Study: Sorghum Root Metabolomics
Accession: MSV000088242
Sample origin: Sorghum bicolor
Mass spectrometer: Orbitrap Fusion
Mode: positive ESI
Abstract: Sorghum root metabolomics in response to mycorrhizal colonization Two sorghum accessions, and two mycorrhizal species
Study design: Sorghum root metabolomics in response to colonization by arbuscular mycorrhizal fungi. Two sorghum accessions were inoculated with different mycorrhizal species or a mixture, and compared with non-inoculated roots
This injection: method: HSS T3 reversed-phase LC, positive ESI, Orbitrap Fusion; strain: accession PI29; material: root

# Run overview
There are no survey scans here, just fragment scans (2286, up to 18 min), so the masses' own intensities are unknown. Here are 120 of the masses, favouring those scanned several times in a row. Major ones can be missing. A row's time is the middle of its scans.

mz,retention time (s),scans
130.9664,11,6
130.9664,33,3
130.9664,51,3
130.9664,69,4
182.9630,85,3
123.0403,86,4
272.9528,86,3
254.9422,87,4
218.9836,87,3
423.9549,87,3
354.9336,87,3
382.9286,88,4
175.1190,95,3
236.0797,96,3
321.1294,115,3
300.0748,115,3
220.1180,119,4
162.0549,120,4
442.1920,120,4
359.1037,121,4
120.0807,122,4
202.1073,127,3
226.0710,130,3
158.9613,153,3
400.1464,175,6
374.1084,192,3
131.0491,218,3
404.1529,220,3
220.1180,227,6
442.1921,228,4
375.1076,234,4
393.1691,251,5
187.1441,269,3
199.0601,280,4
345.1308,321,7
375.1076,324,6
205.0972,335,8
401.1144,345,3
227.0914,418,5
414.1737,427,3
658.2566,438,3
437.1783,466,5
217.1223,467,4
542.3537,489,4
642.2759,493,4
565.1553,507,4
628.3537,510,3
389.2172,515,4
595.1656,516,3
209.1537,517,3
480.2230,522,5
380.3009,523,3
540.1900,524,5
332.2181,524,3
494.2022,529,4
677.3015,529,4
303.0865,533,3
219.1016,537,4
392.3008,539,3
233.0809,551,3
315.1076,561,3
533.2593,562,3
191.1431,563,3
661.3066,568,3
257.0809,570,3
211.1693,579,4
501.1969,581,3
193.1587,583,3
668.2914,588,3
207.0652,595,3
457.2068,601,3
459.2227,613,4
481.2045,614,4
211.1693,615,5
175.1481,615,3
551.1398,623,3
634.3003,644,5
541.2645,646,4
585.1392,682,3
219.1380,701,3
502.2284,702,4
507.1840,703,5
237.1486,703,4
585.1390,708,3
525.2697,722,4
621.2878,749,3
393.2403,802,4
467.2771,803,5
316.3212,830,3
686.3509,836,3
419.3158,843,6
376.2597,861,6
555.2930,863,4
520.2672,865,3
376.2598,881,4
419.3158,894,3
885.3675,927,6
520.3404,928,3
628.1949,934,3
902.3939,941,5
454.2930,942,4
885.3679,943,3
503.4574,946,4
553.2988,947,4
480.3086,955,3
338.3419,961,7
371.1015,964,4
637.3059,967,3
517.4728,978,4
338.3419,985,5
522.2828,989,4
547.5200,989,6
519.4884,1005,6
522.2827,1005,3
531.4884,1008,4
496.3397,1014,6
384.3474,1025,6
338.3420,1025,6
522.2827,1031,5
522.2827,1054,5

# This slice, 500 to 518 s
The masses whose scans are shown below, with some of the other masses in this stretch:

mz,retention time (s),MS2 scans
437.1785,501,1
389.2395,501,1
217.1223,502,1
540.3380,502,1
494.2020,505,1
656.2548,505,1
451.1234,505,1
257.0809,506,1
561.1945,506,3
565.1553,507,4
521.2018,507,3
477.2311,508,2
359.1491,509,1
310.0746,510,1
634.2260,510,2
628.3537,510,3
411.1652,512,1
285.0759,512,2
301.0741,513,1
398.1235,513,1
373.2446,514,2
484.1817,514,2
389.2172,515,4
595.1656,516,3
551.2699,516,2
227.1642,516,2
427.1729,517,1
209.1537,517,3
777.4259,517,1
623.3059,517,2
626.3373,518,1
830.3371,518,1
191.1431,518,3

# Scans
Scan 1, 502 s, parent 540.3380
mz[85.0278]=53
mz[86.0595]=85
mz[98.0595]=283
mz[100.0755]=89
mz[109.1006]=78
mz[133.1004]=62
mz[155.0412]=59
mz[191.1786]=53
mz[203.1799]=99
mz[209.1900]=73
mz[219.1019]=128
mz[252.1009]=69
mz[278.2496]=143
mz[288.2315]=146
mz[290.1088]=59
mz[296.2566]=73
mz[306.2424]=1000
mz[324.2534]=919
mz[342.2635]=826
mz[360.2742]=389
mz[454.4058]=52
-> Tentative composition C25H50NO11+.

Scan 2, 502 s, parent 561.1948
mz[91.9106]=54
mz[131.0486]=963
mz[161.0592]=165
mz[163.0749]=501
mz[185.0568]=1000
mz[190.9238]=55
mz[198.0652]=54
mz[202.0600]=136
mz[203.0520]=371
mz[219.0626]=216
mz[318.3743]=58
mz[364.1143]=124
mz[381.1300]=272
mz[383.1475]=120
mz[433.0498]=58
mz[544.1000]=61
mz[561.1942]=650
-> Tentatively COc1cc(C(O)C(CO)Oc2ccc(C=CCOC3OC(CO)C(O)C(O)C3O)cc2OC)ccc1O or a related isomer (C26H34O12, [M+Na]+). Estimated probability 0.51.
Possible structures for C26H34O12 [M+Na]+ (probability):
  COc1cc(C(O)C(CO)Oc2ccc(C=CCOC3OC(CO)C(O)C(O)C3O)cc2OC)ccc1O (14%)
  COc1cc(C(OC2OC(CO)C(O)C(O)C2O)C(CO)Oc2ccc(C=CCO)cc2OC)ccc1O (5%)
  something else (81%)
Assigned peaks:
  561.1942 C26H34NaO12+ precursor
  383.1475 C22H23O6+
  381.1300 C20H22NaO6+ (loss of C6H12O6)
  364.1143 C18H20O8+•
  219.0626 C10H12NaO4+
  203.0520 C6H12NaO6+
  202.0600 C10H11NaO3+•
  185.0568 C10H10NaO2+
  163.0749 C10H11O2+
  161.0592 C10H9O2+
  131.0486 C9H7O+

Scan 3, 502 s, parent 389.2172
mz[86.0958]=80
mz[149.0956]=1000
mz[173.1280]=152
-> Likely formula C19H32O8 ([M+H]+, ion C19H33O8+). A better scan would help confirm this. Estimated probability 0.88.
Assigned peaks:
  149.0956 C10H13O+

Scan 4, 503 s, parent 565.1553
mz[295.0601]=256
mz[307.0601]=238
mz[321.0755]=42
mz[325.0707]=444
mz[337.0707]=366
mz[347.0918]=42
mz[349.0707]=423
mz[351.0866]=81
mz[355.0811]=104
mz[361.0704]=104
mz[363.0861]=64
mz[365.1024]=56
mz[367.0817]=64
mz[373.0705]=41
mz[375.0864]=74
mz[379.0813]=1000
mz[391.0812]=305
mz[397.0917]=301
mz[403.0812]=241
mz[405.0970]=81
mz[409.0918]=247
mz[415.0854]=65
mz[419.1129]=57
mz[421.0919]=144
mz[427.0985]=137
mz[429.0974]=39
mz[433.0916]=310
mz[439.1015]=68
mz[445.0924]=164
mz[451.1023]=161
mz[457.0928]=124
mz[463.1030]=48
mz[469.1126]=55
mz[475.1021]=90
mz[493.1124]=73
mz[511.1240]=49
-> The ion is C26H29O14+.

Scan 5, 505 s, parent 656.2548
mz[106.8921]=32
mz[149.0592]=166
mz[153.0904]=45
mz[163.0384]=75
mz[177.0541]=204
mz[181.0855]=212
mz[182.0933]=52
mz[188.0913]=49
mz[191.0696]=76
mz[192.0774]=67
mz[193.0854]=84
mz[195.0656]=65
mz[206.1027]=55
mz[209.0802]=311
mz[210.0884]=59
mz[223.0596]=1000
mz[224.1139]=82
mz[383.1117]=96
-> Tentative composition C30H42NO15+. Estimated probability 0.82.
Assigned peaks:
  223.0596 C11H11O5+
  209.0802 C11H13O4+
  193.0854 C11H13O3+
  191.0696 C11H11O3+
  188.0913 C8H14NO4+
  181.0855 C10H13O3+
  177.0541 C10H9O3+
  163.0384 C9H7O3+
  153.0904 C9H13O2+
  149.0592 C9H9O2+

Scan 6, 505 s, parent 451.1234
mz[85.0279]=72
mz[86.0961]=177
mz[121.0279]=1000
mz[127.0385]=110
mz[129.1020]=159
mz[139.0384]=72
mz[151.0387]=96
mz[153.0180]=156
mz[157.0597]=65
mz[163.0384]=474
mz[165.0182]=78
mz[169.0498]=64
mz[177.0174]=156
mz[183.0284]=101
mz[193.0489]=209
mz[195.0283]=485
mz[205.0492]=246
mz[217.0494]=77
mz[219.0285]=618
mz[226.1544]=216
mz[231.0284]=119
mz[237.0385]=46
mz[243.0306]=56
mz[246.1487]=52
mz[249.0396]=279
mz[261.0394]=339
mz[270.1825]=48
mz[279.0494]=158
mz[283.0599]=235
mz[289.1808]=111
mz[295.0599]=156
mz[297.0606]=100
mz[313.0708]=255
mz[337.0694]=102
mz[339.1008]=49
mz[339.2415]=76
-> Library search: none. No confident formula. Small ions: 169.0498 C9H5N4+, 157.0597 C6H9N2O3+, 139.0384 C7H7O3+, 129.1020 C6H13N2O+, 127.0385 C6H7O3+, 86.0961 C5H12N+, 85.0279 C4H5O2+.

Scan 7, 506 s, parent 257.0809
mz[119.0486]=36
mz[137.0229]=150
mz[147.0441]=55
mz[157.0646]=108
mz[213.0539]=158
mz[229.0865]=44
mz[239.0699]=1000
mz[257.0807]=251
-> The ion is C15H13O4+. A better scan would help confirm this. Estimated probability 0.98.
Assigned peaks:
  257.0807 C15H13O4+ precursor
  239.0699 C15H11O3+ (loss of H2O)
  213.0539 C13H9O3+ (loss of C2H4O)
  157.0646 C11H9O+ (loss of C4H4O3)
  147.0441 C9H7O2+ (loss of C6H6O2)
  137.0229 C7H5O3+ (loss of C8H8O)

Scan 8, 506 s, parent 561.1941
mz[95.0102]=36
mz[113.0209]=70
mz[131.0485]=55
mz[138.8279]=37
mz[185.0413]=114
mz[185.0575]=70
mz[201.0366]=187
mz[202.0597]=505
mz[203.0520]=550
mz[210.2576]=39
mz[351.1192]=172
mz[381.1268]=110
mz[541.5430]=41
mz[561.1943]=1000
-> Tentatively COc1cc(C(OC2OC(CO)C(O)C(O)C2O)C(CO)Oc2ccc(C=CCO)cc2OC)ccc1O or a related isomer (C26H34O12, [M+Na]+). Estimated probability 0.53. Likely class: Organooxygen compounds.
Possible structures for C26H34O12 [M+Na]+ (probability):
  COc1cc(C(OC2OC(CO)C(O)C(O)C2O)C(CO)Oc2ccc(C=CCO)cc2OC)ccc1O (23%)
  COc1ccc(C(OC2OC(CO)C(O)C(O)C2O)C(CO)Oc2ccc(C=CCO)cc2OC)cc1O (10%)
  Citrusin A, COc1cc(C=CCO)ccc1OC(CO)C(O)c1ccc(OC2OC(CO)C(O)C(O)C2O)c(OC)c1 (6%)
  COc1cc(C(O)C(COC2OC(CO)C(O)C(O)C2O)Oc2ccc(C=CCO)cc2OC)ccc1O (5%)
  something else (56%)
Assigned peaks:
  561.1943 C26H34NaO12+ precursor
  351.1192 C19H20NaO5+
  203.0520 C6H12NaO6+
  202.0597 C10H11NaO3+•
  201.0366 C6H10NaO6+
  185.0575 C10H10NaO2+
  185.0413 C6H10NaO5+
  131.0485 C9H7O+
  113.0209 C3H6NaO3+
  95.0102 C3H4NaO2+

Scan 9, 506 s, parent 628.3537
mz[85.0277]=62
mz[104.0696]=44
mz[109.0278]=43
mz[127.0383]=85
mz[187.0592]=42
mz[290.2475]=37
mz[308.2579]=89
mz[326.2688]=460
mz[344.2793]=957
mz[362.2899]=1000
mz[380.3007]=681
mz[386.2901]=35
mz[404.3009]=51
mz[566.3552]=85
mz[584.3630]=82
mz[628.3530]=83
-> Tentative composition C28H54NO14+.

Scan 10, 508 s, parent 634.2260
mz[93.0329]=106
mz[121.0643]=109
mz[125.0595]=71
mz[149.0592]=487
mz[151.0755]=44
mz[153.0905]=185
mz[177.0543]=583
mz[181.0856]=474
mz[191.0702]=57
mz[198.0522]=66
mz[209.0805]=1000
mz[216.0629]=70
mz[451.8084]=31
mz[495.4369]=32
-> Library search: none. No confident formula. Small ions: 153.0905 C9H13O2+, 125.0595 C7H9O2+, 121.0643 C8H9O+, 93.0329 C6H5O+.

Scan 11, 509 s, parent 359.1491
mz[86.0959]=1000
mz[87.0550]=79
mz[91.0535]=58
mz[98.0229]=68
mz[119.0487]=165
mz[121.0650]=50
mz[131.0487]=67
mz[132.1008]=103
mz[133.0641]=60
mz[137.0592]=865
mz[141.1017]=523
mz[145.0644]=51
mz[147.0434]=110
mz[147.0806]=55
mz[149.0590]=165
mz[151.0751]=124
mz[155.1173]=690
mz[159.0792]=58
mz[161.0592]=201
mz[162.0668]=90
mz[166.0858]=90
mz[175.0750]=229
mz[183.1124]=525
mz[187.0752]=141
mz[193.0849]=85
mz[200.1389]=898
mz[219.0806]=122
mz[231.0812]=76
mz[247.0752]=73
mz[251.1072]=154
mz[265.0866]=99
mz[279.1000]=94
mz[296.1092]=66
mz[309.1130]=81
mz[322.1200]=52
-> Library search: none. No confident formula. Small ions: 166.0858 C9H12NO2+, 155.1173 C8H15N2O+, 151.0751 C9H11O2+, 141.1017 C7H13N2O+, 137.0592 C8H9O2+, 98.0229 C4H4NO2+, 91.0535 C7H7+, 87.0550 C3H7N2O+, 86.0959 C5H12N+.

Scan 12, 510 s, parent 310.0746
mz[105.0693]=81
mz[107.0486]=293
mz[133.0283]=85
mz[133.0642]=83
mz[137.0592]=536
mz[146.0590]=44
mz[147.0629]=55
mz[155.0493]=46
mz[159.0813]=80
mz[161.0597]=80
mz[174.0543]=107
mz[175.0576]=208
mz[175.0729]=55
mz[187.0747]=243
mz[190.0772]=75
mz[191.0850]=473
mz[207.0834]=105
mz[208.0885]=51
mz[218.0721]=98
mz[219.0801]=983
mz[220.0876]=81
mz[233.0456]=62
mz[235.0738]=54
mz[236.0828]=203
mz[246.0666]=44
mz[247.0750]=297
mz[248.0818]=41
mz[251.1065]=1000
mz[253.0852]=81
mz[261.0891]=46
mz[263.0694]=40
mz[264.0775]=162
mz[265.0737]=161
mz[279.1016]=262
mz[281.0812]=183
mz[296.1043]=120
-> Likely calcium adduct ion: CaC16H16NO3+. Estimated probability 0.59.

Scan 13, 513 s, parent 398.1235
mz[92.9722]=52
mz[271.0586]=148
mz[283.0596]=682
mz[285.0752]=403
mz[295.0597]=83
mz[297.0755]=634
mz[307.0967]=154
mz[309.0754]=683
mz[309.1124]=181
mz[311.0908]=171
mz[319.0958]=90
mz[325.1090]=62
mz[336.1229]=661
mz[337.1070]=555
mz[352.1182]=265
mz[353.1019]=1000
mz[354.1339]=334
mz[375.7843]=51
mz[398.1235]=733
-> The ion is C21H20NO7+.

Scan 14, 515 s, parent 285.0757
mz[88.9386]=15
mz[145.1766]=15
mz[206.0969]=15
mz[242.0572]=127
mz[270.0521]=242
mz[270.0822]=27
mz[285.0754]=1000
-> Tentatively Acacetin, COc1ccc(-c2cc(=O)c3c(O)cc(O)cc3o2)cc1 or a related isomer (C16H12O5, [M+H]+). Estimated probability 0.52.
Possible structures for C16H12O5 [M+H]+ (probability):
  Acacetin, COc1ccc(-c2cc(=O)c3c(O)cc(O)cc3o2)cc1 (21%)
  Genkwanin, COc1cc(O)c2c(=O)cc(-c3ccc(O)cc3)oc2c1 (8%)
  something else (71%)
Assigned peaks:
  285.0754 C16H13O5+ precursor
  270.0521 C15H10O5+•
  242.0572 C14H10O4+•

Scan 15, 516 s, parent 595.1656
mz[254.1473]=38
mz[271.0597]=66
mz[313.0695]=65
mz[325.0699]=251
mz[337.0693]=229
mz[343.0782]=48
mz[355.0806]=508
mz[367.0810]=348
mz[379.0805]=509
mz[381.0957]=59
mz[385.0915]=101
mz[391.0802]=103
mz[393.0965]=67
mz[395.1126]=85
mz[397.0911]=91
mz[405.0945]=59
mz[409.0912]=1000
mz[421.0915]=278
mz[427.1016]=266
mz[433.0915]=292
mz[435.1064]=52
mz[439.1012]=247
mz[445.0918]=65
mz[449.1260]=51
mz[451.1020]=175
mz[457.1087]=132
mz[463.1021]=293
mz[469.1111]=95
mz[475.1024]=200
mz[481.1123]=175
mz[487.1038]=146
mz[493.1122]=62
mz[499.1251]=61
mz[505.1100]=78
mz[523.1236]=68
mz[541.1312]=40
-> The ion is C27H31O15+.

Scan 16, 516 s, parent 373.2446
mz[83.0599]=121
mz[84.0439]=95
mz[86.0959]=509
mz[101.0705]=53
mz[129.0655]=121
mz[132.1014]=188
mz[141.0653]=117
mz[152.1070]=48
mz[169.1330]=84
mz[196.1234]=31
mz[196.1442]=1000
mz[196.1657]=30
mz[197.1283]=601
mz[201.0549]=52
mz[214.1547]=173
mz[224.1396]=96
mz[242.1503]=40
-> Likely formula C17H32N4O5 ([M+H]+, ion C17H33N4O5+). Estimated probability 0.99.
Possible structures for C17H32N4O5 [M+H]+ (probability):
  Gln-Ile-Leu, CCC(C)C(NC(=O)C(N)CCC(N)=O)C(=O)NC(CC(C)C)C(=O)O (13%)
  Gln-Leu-Leu, CC(C)CC(NC(=O)C(CC(C)C)NC(=O)C(N)CCC(N)=O)C(=O)O (12%)
  Gln-Leu-Ile, CCC(C)C(NC(=O)C(CC(C)C)NC(=O)C(N)CCC(N)=O)C(=O)O (8%)
  Gln-Ile-Ile, CCC(C)C(NC(=O)C(NC(=O)C(N)CCC(N)=O)C(C)CC)C(=O)O (6%)
  something else (61%)
Assigned peaks:
  214.1547 C10H20N3O2+ (loss of C7H13NO3)
  197.1283 C10H17N2O2+ (loss of C7H16N2O3)
  196.1442 C10H18N3O+ (loss of C7H15NO4)
  169.1330 C9H17N2O+
  152.1070 C9H14NO+
  141.0653 C6H9N2O2+
  132.1014 C6H14NO2+
  129.0655 C5H9N2O2+
  101.0705 C4H9N2O+
  86.0959 C5H12N+
  84.0439 C4H6NO+
  83.0599 C4H7N2+

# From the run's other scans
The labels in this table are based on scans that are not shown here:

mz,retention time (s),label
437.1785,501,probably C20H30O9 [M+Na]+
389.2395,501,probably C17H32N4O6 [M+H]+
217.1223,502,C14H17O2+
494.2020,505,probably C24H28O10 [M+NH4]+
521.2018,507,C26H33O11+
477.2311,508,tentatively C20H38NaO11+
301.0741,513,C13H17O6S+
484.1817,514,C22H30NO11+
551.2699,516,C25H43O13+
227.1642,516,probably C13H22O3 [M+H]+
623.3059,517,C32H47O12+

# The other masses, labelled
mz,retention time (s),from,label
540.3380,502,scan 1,tentatively C25H50NO11+
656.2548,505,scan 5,tentatively C30H42NO15+
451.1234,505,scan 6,unassigned
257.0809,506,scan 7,probably C15H13O4+
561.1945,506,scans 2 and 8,"tentatively COc1cc(C(O)C(CO)Oc2ccc(C=CCOC3OC(CO)C(O)C(O)C3O)cc2OC)ccc1O or an isomer, C26H34O12 [M+Na]+"
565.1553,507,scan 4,probably C26H29O14+
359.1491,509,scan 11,unassigned
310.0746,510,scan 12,probably a calcium adduct ion
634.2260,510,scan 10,unassigned
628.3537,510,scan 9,tentatively C28H54NO14+
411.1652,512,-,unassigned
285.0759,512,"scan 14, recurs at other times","tentatively Acacetin or an isomer, C16H12O5 [M+H]+ (perhaps background, or a peak's tail)"
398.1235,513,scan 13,probably C21H20NO7+
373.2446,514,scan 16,probably C17H32N4O5 [M+H]+
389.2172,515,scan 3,probably C19H32O8 [M+H]+
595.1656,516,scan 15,probably C27H31O15+
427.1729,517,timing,probably [M+K]+ of the molecule that gives 389.2172 (C19H32O8)
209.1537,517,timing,probably [M+H-H2O]+ of the molecule that gives 227.1642 (C13H22O3)
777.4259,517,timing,probably [2M+H]+ of the molecule that gives 389.2172 (C19H32O8)
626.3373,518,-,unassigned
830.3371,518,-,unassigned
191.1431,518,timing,probably [M+H-2H2O]+ of the molecule that gives 227.1642 (C13H22O3)

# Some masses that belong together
- At 515 s, 3 masses probably come from one molecule, C19H32O8: 389.2172 [M+H]+, 427.1729 [M+K]+ and 777.4259 [2M+H]+.
- At 516 s, 3 masses probably come from one molecule, C13H22O3: 227.1642 [M+H]+, 209.1537 [M+H-H2O]+ and 191.1431 [M+H-2H2O]+.